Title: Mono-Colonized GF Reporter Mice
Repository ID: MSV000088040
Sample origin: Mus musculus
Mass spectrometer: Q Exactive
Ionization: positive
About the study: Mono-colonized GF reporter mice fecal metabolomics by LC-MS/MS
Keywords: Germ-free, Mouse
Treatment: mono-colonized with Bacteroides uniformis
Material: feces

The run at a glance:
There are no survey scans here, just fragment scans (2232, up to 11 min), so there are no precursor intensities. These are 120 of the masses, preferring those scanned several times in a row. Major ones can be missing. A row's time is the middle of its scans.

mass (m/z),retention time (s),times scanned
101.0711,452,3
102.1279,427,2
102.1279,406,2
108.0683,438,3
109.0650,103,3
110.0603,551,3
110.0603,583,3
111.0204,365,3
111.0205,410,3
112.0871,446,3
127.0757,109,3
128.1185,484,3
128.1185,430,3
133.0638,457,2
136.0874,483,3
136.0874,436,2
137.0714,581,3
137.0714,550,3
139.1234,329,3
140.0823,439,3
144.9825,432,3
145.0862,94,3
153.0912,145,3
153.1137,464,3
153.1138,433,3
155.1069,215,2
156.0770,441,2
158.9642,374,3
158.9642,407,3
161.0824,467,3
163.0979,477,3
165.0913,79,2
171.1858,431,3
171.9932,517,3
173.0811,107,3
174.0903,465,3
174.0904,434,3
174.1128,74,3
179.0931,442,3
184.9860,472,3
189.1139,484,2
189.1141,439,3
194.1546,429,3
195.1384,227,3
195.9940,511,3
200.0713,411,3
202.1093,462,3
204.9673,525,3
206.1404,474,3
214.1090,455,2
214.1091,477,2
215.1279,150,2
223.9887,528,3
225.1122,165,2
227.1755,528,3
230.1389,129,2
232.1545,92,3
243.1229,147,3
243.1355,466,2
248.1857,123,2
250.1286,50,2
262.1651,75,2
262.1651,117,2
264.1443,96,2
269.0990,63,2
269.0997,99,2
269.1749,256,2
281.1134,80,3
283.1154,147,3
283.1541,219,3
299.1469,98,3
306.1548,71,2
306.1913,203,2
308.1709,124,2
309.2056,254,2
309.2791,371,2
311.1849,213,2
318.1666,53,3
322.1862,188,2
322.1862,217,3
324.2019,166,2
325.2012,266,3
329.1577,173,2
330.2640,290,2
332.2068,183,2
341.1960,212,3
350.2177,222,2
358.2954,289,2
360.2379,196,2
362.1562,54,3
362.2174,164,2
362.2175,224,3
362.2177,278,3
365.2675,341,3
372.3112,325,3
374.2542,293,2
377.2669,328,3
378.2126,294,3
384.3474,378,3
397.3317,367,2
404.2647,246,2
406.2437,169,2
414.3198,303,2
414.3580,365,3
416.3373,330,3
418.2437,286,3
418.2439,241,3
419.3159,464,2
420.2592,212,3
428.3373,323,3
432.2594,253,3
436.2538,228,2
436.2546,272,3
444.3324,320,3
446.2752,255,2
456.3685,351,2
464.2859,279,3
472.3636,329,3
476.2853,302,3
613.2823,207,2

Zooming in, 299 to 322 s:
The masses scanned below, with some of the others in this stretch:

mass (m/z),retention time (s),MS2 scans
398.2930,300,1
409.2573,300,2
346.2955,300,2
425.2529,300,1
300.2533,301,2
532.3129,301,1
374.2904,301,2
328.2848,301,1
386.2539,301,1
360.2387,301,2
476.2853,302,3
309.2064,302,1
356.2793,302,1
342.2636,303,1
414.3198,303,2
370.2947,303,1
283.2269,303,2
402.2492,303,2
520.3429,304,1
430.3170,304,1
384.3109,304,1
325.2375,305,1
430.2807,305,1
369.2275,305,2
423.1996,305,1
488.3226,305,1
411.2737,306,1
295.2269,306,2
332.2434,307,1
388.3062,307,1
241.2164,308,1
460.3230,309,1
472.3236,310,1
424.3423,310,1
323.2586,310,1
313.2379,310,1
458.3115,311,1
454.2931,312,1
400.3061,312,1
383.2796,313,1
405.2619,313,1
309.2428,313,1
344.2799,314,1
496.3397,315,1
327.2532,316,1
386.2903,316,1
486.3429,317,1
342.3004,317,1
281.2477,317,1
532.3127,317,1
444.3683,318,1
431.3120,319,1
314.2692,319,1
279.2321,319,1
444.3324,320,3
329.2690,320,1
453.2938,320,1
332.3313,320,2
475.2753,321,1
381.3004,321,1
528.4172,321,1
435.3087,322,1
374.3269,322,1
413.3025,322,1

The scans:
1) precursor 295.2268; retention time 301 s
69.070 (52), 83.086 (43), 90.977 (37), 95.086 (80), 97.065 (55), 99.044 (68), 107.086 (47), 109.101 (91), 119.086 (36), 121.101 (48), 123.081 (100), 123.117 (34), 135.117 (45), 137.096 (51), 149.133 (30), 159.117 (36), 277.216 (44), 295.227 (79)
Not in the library, but it fragments like FA 18:4 offset by +18.0106 = +H2O. 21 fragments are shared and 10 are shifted. Ion formula C18H31O3+. The formula is firmer than the structure.
Peak formulas, by exact mass: 69.070 = C5H9+; 83.086 = C6H11+; 95.086 = C7H11+; 97.065 = C6H9O+ (loss of C12H22O2); 99.044 = C5H7O2+ (loss of C13H24O); 107.086 = C8H11+ (loss of C10H20O3); 109.101 = C8H13+ (loss of C10H18O3); 119.086 = C9H11+ (loss of C9H20O3); 123.117 = C9H15+ (loss of C9H16O3); 135.117 = C10H15+ (loss of C8H16O3); 149.133 = C11H17+ (loss of C7H14O3); 159.117 = C12H15+; 277.216 = C18H29O2+ (loss of H2O); 295.227 = precursor

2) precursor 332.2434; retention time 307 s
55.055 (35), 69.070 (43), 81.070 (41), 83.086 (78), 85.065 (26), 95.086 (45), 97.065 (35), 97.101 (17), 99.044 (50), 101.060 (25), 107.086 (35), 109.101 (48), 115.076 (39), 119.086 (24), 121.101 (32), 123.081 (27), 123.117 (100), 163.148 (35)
The ion is C17H34NO5+.
Peak formulas, by exact mass: 55.055 = C4H7+; 69.070 = C5H9+; 81.070 = C6H9+; 83.086 = C6H11+; 85.065 = C5H9O+; 95.086 = C7H11+; 97.065 = C6H9O+; 97.101 = C7H13+; 99.044 = C5H7O2+; 101.060 = C5H9O2+; 107.086 = C8H11+; 109.101 = C8H13+; 115.076 = C6H11O2+; 119.086 = C9H11+; 123.117 = C9H15+; 163.148 = C12H19+

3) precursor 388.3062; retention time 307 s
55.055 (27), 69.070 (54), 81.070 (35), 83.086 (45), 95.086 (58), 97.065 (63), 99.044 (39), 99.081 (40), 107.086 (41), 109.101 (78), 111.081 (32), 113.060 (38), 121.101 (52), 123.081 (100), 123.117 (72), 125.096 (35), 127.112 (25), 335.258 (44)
The ion is C21H42NO5+.
Peak formulas, by exact mass: 55.055 = C4H7+; 69.070 = C5H9+; 81.070 = C6H9+; 83.086 = C6H11+; 95.086 = C7H11+; 97.065 = C6H9O+; 99.044 = C5H7O2+; 99.081 = C6H11O+; 107.086 = C8H11+; 109.101 = C8H13+; 111.081 = C7H11O+; 113.060 = C6H9O2+; 123.117 = C9H15+; 125.096 = C8H13O+; 127.112 = C8H15O+; 335.258 = C21H35O3+ (loss of 2 H2O + NH3)

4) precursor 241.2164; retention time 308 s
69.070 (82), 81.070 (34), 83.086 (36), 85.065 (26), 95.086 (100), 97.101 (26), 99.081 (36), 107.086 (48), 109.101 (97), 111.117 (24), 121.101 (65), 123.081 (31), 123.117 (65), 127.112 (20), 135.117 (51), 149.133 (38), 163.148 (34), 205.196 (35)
Ion C15H29O2+, likely [M+H]+ of C15H28O2; structure open. Class: Fatty Acyls.
Peak formulas, by exact mass: 69.070 = C5H9+ (loss of C10H20O2); 81.070 = C6H9+ (loss of C9H20O2); 83.086 = C6H11+ (loss of C9H18O2); 85.065 = C5H9O+ (loss of C10H20O); 95.086 = C7H11+ (loss of C8H18O2); 97.101 = C7H13+ (loss of C8H16O2); 99.081 = C6H11O+ (loss of C9H18O); 107.086 = C8H11+; 109.101 = C8H13+ (loss of C7H16O2); 111.117 = C8H15+ (loss of C7H14O2); 123.117 = C9H15+ (loss of C6H14O2); 127.112 = C8H15O+ (loss of C7H14O); 163.148 = C12H19+; 205.196 = C15H25+ (loss of 2 H2O)

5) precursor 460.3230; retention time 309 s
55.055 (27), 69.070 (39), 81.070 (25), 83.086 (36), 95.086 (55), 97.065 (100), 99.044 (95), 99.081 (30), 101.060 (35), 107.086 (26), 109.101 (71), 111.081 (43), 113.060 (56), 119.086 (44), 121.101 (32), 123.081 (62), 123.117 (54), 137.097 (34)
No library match. Tentative formulas, best first: C31H42NO2+ 0.35. By mass alone: 123.117 C9H15+, 119.086 C9H11+, 113.060 C6H9O2+, 111.081 C7H11O+, 109.101 C8H13+, 107.086 C8H11+, 101.060 C5H9O2+, 99.081 C6H11O+, 99.044 C5H7O2+, 97.065 C6H9O+, 95.086 C7H11+, 83.086 C6H11+, 81.070 C6H9+, 69.070 C5H9+, 55.055 C4H7+.

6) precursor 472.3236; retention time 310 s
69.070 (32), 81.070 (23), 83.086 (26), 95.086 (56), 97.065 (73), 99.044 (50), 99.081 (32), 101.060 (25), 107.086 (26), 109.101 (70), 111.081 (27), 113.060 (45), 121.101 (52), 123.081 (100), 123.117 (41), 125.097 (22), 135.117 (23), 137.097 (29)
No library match. No confident formula. By mass alone: 135.117 C10H15+, 125.097 C8H13O+, 123.117 C9H15+, 113.060 C6H9O2+, 111.081 C7H11O+, 109.101 C8H13+, 107.086 C8H11+, 101.060 C5H9O2+, 99.081 C6H11O+, 99.044 C5H7O2+, 97.065 C6H9O+, 95.086 C7H11+, 83.086 C6H11+, 81.070 C6H9+, 69.070 C5H9+.

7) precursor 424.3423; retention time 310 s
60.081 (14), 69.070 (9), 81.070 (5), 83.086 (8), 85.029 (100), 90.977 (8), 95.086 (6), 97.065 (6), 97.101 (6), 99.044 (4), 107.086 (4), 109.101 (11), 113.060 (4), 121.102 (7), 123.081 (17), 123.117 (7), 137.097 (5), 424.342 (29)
The ion is C25H46NO4+. Class: Fatty Acyls.
Peak formulas, by exact mass: 60.081 = C3H10N+; 69.070 = C5H9+; 81.070 = C6H9+; 83.086 = C6H11+; 85.029 = C4H5O2+; 95.086 = C7H11+; 97.065 = C6H9O+; 97.101 = C7H13+; 99.044 = C5H7O2+; 107.086 = C8H11+; 109.101 = C8H13+; 113.060 = C6H9O2+; 123.117 = C9H15+; 424.342 = precursor

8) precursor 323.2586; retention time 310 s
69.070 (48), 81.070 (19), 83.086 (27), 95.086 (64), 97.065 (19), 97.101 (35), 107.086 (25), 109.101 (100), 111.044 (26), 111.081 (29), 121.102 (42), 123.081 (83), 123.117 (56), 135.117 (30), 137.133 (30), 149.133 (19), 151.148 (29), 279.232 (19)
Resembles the [M+H-H2O]+ spectrum of FA 18:1;O2 (m/z 297.2424); the precursor differs by +C2H2. 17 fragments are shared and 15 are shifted. That gives C20H35O3+. Treat the relationship as a lead only.
Peak formulas, by exact mass: 69.070 = C5H9+; 81.070 = C6H9+; 83.086 = C6H11+; 95.086 = C7H11+; 97.065 = C6H9O+; 97.101 = C7H13+; 107.086 = C8H11+; 109.101 = C8H13+; 111.081 = C7H11O+; 123.117 = C9H15+; 135.117 = C10H15+ (loss of C10H20O3); 137.133 = C10H17+ (loss of C10H18O3); 149.133 = C11H17+ (loss of C9H18O3); 151.148 = C11H19+ (loss of C9H16O3); 279.232 = C18H31O2+ (loss of C2H4O)

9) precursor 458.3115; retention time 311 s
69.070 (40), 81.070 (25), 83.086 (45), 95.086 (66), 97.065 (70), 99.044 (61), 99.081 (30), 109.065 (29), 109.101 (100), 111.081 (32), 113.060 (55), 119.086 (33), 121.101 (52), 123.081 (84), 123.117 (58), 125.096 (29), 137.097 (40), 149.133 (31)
Ion formula probably C24H44NO7+.
Peak formulas, by exact mass: 69.070 = C5H9+; 81.070 = C6H9+; 83.086 = C6H11+; 95.086 = C7H11+; 97.065 = C6H9O+; 99.044 = C5H7O2+; 99.081 = C6H11O+; 109.065 = C7H9O+; 109.101 = C8H13+; 111.081 = C7H11O+; 113.060 = C6H9O2+; 119.086 = C9H11+; 123.117 = C9H15+; 125.096 = C8H13O+; 149.133 = C11H17+

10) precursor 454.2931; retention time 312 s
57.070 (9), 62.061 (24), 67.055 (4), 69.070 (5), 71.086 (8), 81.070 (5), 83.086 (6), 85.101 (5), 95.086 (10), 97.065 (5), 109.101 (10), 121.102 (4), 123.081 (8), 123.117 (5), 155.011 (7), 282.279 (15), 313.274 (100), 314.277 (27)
Level 3: LPE 16:0 | C21H44NO7P | [M+H]+. The spectrum gives chain length, not branching or attachment site.
Peak formulas, by exact mass: 57.070 = C4H9+; 62.061 = C2H8NO+; 67.055 = C5H7+; 69.070 = C5H9+; 71.086 = C5H11+; 81.070 = C6H9+; 83.086 = C6H11+; 85.101 = C6H13+; 95.086 = C7H11+; 97.065 = C6H9O+; 109.101 = C8H13+; 123.117 = C9H15+; 155.011 = C3H8O5P+; 282.279 = C18H36NO+ (loss of C3H9O6P); 313.274 = C19H37O3+ (loss of C2H8NO4P)

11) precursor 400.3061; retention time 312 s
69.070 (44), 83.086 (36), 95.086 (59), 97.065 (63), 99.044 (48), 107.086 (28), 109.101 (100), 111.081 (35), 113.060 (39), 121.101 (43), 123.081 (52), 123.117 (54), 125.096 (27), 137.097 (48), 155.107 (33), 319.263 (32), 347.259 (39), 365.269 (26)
The ion is C22H42NO5+.
Peak formulas, by exact mass: 69.070 = C5H9+; 83.086 = C6H11+; 95.086 = C7H11+; 97.065 = C6H9O+; 99.044 = C5H7O2+; 107.086 = C8H11+; 109.101 = C8H13+; 111.081 = C7H11O+; 113.060 = C6H9O2+; 123.117 = C9H15+; 125.096 = C8H13O+; 155.107 = C9H15O2+; 319.263 = C21H35O2+; 347.259 = C22H35O3+ (loss of 2 H2O + NH3); 365.269 = C22H37O4+ (loss of H2O + NH3)

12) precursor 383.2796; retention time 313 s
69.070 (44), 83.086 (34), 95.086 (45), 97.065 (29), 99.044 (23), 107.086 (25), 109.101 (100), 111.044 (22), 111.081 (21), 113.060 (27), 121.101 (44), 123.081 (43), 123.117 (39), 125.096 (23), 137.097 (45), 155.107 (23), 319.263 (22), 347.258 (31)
The ion is C22H39O5+.
Peak formulas, by exact mass: 69.070 = C5H9+; 83.086 = C6H11+; 95.086 = C7H11+; 97.065 = C6H9O+; 99.044 = C5H7O2+; 107.086 = C8H11+; 109.101 = C8H13+; 111.044 = C6H7O2+; 111.081 = C7H11O+; 113.060 = C6H9O2+; 123.117 = C9H15+; 125.096 = C8H13O+; 155.107 = C9H15O2+; 319.263 = C21H35O2+ (loss of CH2O2 + H2O); 347.258 = C22H35O3+ (loss of 2 H2O)

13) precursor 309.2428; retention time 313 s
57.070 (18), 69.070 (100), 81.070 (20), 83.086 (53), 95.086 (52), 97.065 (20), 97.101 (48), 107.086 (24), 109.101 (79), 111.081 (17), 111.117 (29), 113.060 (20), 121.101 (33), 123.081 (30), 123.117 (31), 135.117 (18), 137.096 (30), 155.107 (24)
The ion is C19H33O3+.
Peak formulas, by exact mass: 57.070 = C4H9+; 69.070 = C5H9+; 81.070 = C6H9+; 83.086 = C6H11+; 95.086 = C7H11+; 97.065 = C6H9O+; 97.101 = C7H13+; 107.086 = C8H11+; 109.101 = C8H13+; 111.081 = C7H11O+ (loss of C12H22O2); 111.117 = C8H15+ (loss of C11H18O3); 113.060 = C6H9O2+ (loss of C13H24O); 123.117 = C9H15+ (loss of C10H18O3); 135.117 = C10H15+ (loss of C9H18O3); 155.107 = C9H15O2+ (loss of C10H18O)

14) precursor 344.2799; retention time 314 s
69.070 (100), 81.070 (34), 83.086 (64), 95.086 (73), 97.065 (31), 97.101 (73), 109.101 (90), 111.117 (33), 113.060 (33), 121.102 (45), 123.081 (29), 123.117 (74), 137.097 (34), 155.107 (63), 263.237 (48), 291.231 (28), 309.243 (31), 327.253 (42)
The ion is C19H38NO4+.
Peak formulas, by exact mass: 69.070 = C5H9+; 81.070 = C6H9+; 83.086 = C6H11+; 95.086 = C7H11+; 97.065 = C6H9O+; 97.101 = C7H13+; 109.101 = C8H13+; 111.117 = C8H15+; 113.060 = C6H9O2+; 123.117 = C9H15+; 155.107 = C9H15O2+ (loss of C10H23NO2); 263.237 = C18H31O+; 309.243 = C19H33O3+ (loss of H2O + NH3); 327.253 = C19H35O4+ (loss of NH3)

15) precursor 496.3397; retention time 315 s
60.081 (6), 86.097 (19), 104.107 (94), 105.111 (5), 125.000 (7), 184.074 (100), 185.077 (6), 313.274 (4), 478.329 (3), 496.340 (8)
[M+H]+ of LPC 16:0, C24H50NO7P (rule-based lipid annotation).
Peak formulas, by exact mass: 60.081 = C3H10N+; 86.097 = C5H12N+; 104.107 = C5H14NO+; 125.000 = C2H6O4P+; 184.074 = C5H15NO4P+; 313.274 = C19H37O3+ (loss of C5H14NO4P); 496.340 = precursor

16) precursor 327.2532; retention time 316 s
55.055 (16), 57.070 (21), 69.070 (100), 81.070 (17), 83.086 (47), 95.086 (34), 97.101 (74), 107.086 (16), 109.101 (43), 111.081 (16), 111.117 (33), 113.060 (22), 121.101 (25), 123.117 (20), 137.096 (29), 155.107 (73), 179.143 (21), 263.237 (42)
The ion is C19H35O4+.
Peak formulas, by exact mass: 55.055 = C4H7+; 57.070 = C4H9+; 69.070 = C5H9+; 81.070 = C6H9+; 83.086 = C6H11+; 95.086 = C7H11+; 97.101 = C7H13+; 107.086 = C8H11+; 109.101 = C8H13+; 111.081 = C7H11O+; 111.117 = C8H15+; 113.060 = C6H9O2+; 123.117 = C9H15+; 155.107 = C9H15O2+ (loss of C10H20O2); 179.143 = C12H19O+ (loss of C7H16O3); 263.237 = C18H31O+ (loss of CH2O2 + H2O)

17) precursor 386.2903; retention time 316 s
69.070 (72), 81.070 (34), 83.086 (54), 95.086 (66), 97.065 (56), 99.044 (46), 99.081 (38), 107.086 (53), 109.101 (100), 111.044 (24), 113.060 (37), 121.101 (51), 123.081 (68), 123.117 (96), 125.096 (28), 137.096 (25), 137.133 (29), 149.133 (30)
The ion is C21H40NO5+.
Peak formulas, by exact mass: 69.070 = C5H9+; 81.070 = C6H9+; 83.086 = C6H11+; 95.086 = C7H11+; 97.065 = C6H9O+; 99.044 = C5H7O2+; 99.081 = C6H11O+; 107.086 = C8H11+; 109.101 = C8H13+; 111.044 = C6H7O2+; 113.060 = C6H9O2+; 123.117 = C9H15+; 125.096 = C8H13O+; 137.133 = C10H17+; 149.133 = C11H17+

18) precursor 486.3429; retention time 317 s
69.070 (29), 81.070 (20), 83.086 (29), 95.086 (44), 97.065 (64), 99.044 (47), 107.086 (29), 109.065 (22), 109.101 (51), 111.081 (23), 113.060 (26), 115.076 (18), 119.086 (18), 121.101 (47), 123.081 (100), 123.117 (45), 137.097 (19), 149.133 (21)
Ion formula probably C26H48NO7+.
Peak formulas, by exact mass: 69.070 = C5H9+; 81.070 = C6H9+; 83.086 = C6H11+; 95.086 = C7H11+; 97.065 = C6H9O+; 99.044 = C5H7O2+; 107.086 = C8H11+; 109.065 = C7H9O+; 109.101 = C8H13+; 111.081 = C7H11O+; 113.060 = C6H9O2+; 115.076 = C6H11O2+; 119.086 = C9H11+; 123.117 = C9H15+; 149.133 = C11H17+

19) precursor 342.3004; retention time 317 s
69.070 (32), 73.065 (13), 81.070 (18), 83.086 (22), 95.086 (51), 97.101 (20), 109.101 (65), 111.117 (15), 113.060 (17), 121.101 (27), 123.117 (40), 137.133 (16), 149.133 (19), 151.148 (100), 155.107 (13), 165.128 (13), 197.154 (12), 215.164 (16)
Ion C20H40NO3+, likely [M+NH4]+ of C20H36O3; structure open.
Peak formulas, by exact mass: 69.070 = C5H9+; 73.065 = C4H9O+; 81.070 = C6H9+; 83.086 = C6H11+; 95.086 = C7H11+; 97.101 = C7H13+; 109.101 = C8H13+; 111.117 = C8H15+; 113.060 = C6H9O2+; 123.117 = C9H15+; 137.133 = C10H17+; 149.133 = C11H17+; 151.148 = C11H19+ (loss of C9H21NO3); 155.107 = C9H15O2+ (loss of C11H25NO); 165.128 = C11H17O+; 197.154 = C12H21O2+ (loss of C8H19NO); 215.164 = C12H23O3+ (loss of C8H17N)

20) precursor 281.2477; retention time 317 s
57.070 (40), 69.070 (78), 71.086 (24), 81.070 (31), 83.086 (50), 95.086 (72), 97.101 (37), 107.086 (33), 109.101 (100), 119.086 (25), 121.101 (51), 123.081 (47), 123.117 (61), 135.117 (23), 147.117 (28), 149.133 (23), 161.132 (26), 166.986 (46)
The ion is C18H33O2+.
Peak formulas, by exact mass: 57.070 = C4H9+; 69.070 = C5H9+; 71.086 = C5H11+; 81.070 = C6H9+; 83.086 = C6H11+ (loss of C12H22O2); 95.086 = C7H11+ (loss of C11H22O2); 97.101 = C7H13+ (loss of C11H20O2); 107.086 = C8H11+ (loss of C10H22O2); 109.101 = C8H13+ (loss of C10H20O2); 119.086 = C9H11+; 123.117 = C9H15+ (loss of C9H18O2); 135.117 = C10H15+ (loss of C8H18O2); 147.117 = C11H15+; 149.133 = C11H17+ (loss of C7H16O2)

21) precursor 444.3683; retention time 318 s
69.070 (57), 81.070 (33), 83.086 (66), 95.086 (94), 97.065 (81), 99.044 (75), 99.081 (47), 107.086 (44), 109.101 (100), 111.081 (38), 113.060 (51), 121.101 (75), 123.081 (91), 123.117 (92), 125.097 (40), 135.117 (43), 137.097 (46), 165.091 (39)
The ion is C25H50NO5+.
Peak formulas, by exact mass: 69.070 = C5H9+; 81.070 = C6H9+; 83.086 = C6H11+; 95.086 = C7H11+; 97.065 = C6H9O+; 99.044 = C5H7O2+; 99.081 = C6H11O+; 107.086 = C8H11+; 109.101 = C8H13+; 111.081 = C7H11O+; 113.060 = C6H9O2+; 123.117 = C9H15+; 125.097 = C8H13O+; 135.117 = C10H15+; 165.091 = C10H13O2+

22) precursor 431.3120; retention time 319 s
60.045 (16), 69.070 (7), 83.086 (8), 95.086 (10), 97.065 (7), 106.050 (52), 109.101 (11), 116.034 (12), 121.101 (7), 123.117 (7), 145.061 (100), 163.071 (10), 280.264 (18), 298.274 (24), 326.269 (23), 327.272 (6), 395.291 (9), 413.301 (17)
Ion C22H43N2O6+, likely [M+H]+ of C22H42N2O6; structure open. Class: Carboxylic acids and derivatives.
Peak formulas, by exact mass: 60.045 = C2H6NO+; 69.070 = C5H9+; 83.086 = C6H11+; 95.086 = C7H11+; 97.065 = C6H9O+; 106.050 = C3H8NO3+; 109.101 = C8H13+; 116.034 = C4H6NO3+; 123.117 = C9H15+; 145.061 = C5H9N2O3+; 163.071 = C5H11N2O4+; 280.264 = C18H34NO+ (loss of C4H9NO5); 298.274 = C18H36NO2+ (loss of C4H7NO4); 326.269 = C19H36NO3+ (loss of C3H7NO3); 395.291 = C22H39N2O4+ (loss of 2 H2O); 413.301 = C22H41N2O5+ (loss of H2O)

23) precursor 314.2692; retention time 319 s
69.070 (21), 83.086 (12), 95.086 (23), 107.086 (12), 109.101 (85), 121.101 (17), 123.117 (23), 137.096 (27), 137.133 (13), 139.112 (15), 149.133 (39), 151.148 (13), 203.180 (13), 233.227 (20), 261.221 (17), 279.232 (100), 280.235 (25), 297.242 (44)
The ion is C18H36NO3+.
Peak formulas, by exact mass: 69.070 = C5H9+; 83.086 = C6H11+; 95.086 = C7H11+; 107.086 = C8H11+; 109.101 = C8H13+; 123.117 = C9H15+ (loss of C9H21NO3); 137.133 = C10H17+ (loss of C8H19NO3); 139.112 = C9H15O+ (loss of C9H21NO2); 149.133 = C11H17+; 151.148 = C11H19+ (loss of C7H17NO3); 203.180 = C15H23+; 233.227 = C17H29+; 261.221 = C18H29O+ (loss of 2 H2O + NH3); 279.232 = C18H31O2+ (loss of H2O + NH3); 297.242 = C18H33O3+ (loss of NH3)

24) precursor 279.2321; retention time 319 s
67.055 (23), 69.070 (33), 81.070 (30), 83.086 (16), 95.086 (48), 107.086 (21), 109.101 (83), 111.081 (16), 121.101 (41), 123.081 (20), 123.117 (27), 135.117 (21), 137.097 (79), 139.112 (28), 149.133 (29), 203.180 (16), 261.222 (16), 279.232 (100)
The ion is C18H31O2+.
Peak formulas, by exact mass: 67.055 = C5H7+; 69.070 = C5H9+; 81.070 = C6H9+ (loss of C12H22O2); 83.086 = C6H11+ (loss of C12H20O2); 95.086 = C7H11+ (loss of C11H20O2); 107.086 = C8H11+ (loss of C10H20O2); 109.101 = C8H13+ (loss of C10H18O2); 111.081 = C7H11O+ (loss of C11H20O); 123.117 = C9H15+ (loss of C9H16O2); 135.117 = C10H15+ (loss of C8H16O2); 139.112 = C9H15O+ (loss of C9H16O); 149.133 = C11H17+ (loss of C7H14O2); 203.180 = C15H23+ (loss of C3H8O2); 261.222 = C18H29O+ (loss of H2O); 279.232 = precursor

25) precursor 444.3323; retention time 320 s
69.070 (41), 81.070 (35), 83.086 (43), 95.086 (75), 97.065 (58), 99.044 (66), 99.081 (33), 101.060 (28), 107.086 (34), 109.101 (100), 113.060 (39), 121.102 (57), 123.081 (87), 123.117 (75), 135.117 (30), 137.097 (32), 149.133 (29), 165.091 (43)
Ion C24H46NO6+, likely [M+NH4]+ of C24H42O6; structure open.
Peak formulas, by exact mass: 69.070 = C5H9+; 81.070 = C6H9+; 83.086 = C6H11+; 95.086 = C7H11+; 97.065 = C6H9O+; 99.044 = C5H7O2+; 99.081 = C6H11O+; 101.060 = C5H9O2+; 107.086 = C8H11+; 109.101 = C8H13+; 113.060 = C6H9O2+; 123.117 = C9H15+; 135.117 = C10H15+; 149.133 = C11H17+; 165.091 = C10H13O2+

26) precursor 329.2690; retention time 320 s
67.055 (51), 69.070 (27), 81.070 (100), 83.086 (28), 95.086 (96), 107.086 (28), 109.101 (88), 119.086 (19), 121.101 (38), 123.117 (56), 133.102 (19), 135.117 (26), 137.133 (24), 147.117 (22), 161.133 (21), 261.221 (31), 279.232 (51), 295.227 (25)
Ion C19H37O4+, likely [M+H]+ of C19H36O4; structure open.
Peak formulas, by exact mass: 67.055 = C5H7+; 69.070 = C5H9+; 81.070 = C6H9+; 83.086 = C6H11+; 95.086 = C7H11+; 107.086 = C8H11+; 109.101 = C8H13+; 119.086 = C9H11+; 123.117 = C9H15+; 133.102 = C10H13+; 135.117 = C10H15+; 137.133 = C10H17+ (loss of C9H20O4); 147.117 = C11H15+; 161.133 = C12H17+; 261.221 = C18H29O+; 279.232 = C18H31O2+; 295.227 = C18H31O3+

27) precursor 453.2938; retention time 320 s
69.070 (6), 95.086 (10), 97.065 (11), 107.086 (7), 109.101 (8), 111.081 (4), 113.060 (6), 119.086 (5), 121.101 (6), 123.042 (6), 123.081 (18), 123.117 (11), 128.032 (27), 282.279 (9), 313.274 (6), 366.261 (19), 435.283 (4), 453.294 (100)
Appears at about the same time as scan 22, and together they fit one molecule, C22H42N2O6, as [M+H]+ there and [M+Na]+ here. So this ion is probably C22H42N2NaO6+.
Peak formulas, by exact mass: 69.070 = C5H9+; 95.086 = C7H11+; 97.065 = C6H9O+; 107.086 = C8H11+; 109.101 = C8H13+; 111.081 = C7H11O+; 113.060 = C6H9O2+; 119.086 = C9H11+; 123.042 = C5H8NaO2+; 123.117 = C9H15+; 128.032 = C3H7NNaO3+; 282.279 = C18H36NO+ (loss of C4H6NNaO5); 313.274 = C19H37O3+ (loss of C3H5N2NaO3); 366.261 = C19H37NNaO4+ (loss of C3H5NO2); 435.283 = C22H40N2NaO5+ (loss of H2O); 453.294 = precursor

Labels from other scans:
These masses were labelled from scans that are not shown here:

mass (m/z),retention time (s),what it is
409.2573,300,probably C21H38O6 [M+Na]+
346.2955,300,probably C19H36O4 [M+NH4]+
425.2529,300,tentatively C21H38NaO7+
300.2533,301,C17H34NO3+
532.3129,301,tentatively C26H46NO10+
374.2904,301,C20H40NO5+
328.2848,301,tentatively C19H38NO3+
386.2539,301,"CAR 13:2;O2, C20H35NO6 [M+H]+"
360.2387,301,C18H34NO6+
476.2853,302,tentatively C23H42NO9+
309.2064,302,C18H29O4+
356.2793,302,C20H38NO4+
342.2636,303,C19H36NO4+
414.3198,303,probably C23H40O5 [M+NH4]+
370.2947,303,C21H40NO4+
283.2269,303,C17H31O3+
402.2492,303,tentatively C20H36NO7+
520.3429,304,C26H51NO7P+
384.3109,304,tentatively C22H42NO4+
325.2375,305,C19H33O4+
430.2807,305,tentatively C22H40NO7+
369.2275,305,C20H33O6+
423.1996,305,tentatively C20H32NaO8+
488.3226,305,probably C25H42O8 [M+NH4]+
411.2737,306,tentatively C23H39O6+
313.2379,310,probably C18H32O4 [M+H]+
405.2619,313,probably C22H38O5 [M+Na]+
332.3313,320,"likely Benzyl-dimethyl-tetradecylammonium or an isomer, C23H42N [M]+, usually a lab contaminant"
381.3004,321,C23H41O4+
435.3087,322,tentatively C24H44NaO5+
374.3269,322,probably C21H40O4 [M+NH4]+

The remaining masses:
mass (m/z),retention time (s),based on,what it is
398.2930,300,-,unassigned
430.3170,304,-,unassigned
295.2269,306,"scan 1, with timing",probably [M+H-H2O]+ of the molecule that gives 313.2379 (C18H32O4)
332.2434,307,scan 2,C17H34NO5+
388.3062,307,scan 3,C21H42NO5+
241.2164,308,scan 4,probably C15H28O2 [M+H]+
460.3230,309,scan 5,unassigned
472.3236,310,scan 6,unassigned
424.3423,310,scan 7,C25H46NO4+
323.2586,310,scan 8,C20H35O3+
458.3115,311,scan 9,tentatively C24H44NO7+
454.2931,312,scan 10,"LPE 16:0, C21H44NO7P [M+H]+"
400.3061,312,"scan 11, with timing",probably [M+NH4]+ of the molecule that gives 405.2619 (C22H38O5)
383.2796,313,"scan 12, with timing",probably [M+H]+ of the molecule that gives 405.2619 (C22H38O5)
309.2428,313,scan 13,C19H33O3+
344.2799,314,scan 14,C19H38NO4+
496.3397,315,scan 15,"LPC 16:0, C24H50NO7P [M+H]+"
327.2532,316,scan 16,C19H35O4+
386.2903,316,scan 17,C21H40NO5+
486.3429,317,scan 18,tentatively C26H48NO7+
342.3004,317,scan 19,probably C20H36O3 [M+NH4]+
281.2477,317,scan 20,C18H33O2+
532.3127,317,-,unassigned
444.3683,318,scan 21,C25H50NO5+
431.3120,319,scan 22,probably C22H42N2O6 [M+H]+
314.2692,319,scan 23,C18H36NO3+
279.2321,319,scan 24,C18H31O2+
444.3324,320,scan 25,probably C24H42O6 [M+NH4]+
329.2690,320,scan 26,probably C19H36O4 [M+H]+
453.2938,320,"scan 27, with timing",probably [M+Na]+ of the molecule that gives 431.3120 (C22H42N2O6)
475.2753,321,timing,probably [M+2Na-H]+ of the molecule that gives 431.3120 (C22H42N2O6)
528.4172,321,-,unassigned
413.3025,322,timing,probably [M+H-H2O]+ of the molecule that gives 431.3120 (C22H42N2O6)

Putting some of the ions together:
- At 310 s, 2 masses probably come from one molecule, C18H32O4: 313.2379 [M+H]+ and 295.2269 [M+H-H2O]+.
- At 313 s, 3 masses probably come from one molecule, C22H38O5: 405.2619 [M+Na]+, 383.2796 [M+H]+ and 400.3061 [M+NH4]+.
- At 319 s, 4 masses probably come from one molecule, C22H42N2O6: 431.3120 [M+H]+, 453.2938 [M+Na]+, 413.3025 [M+H-H2O]+ and 475.2753 [M+2Na-H]+.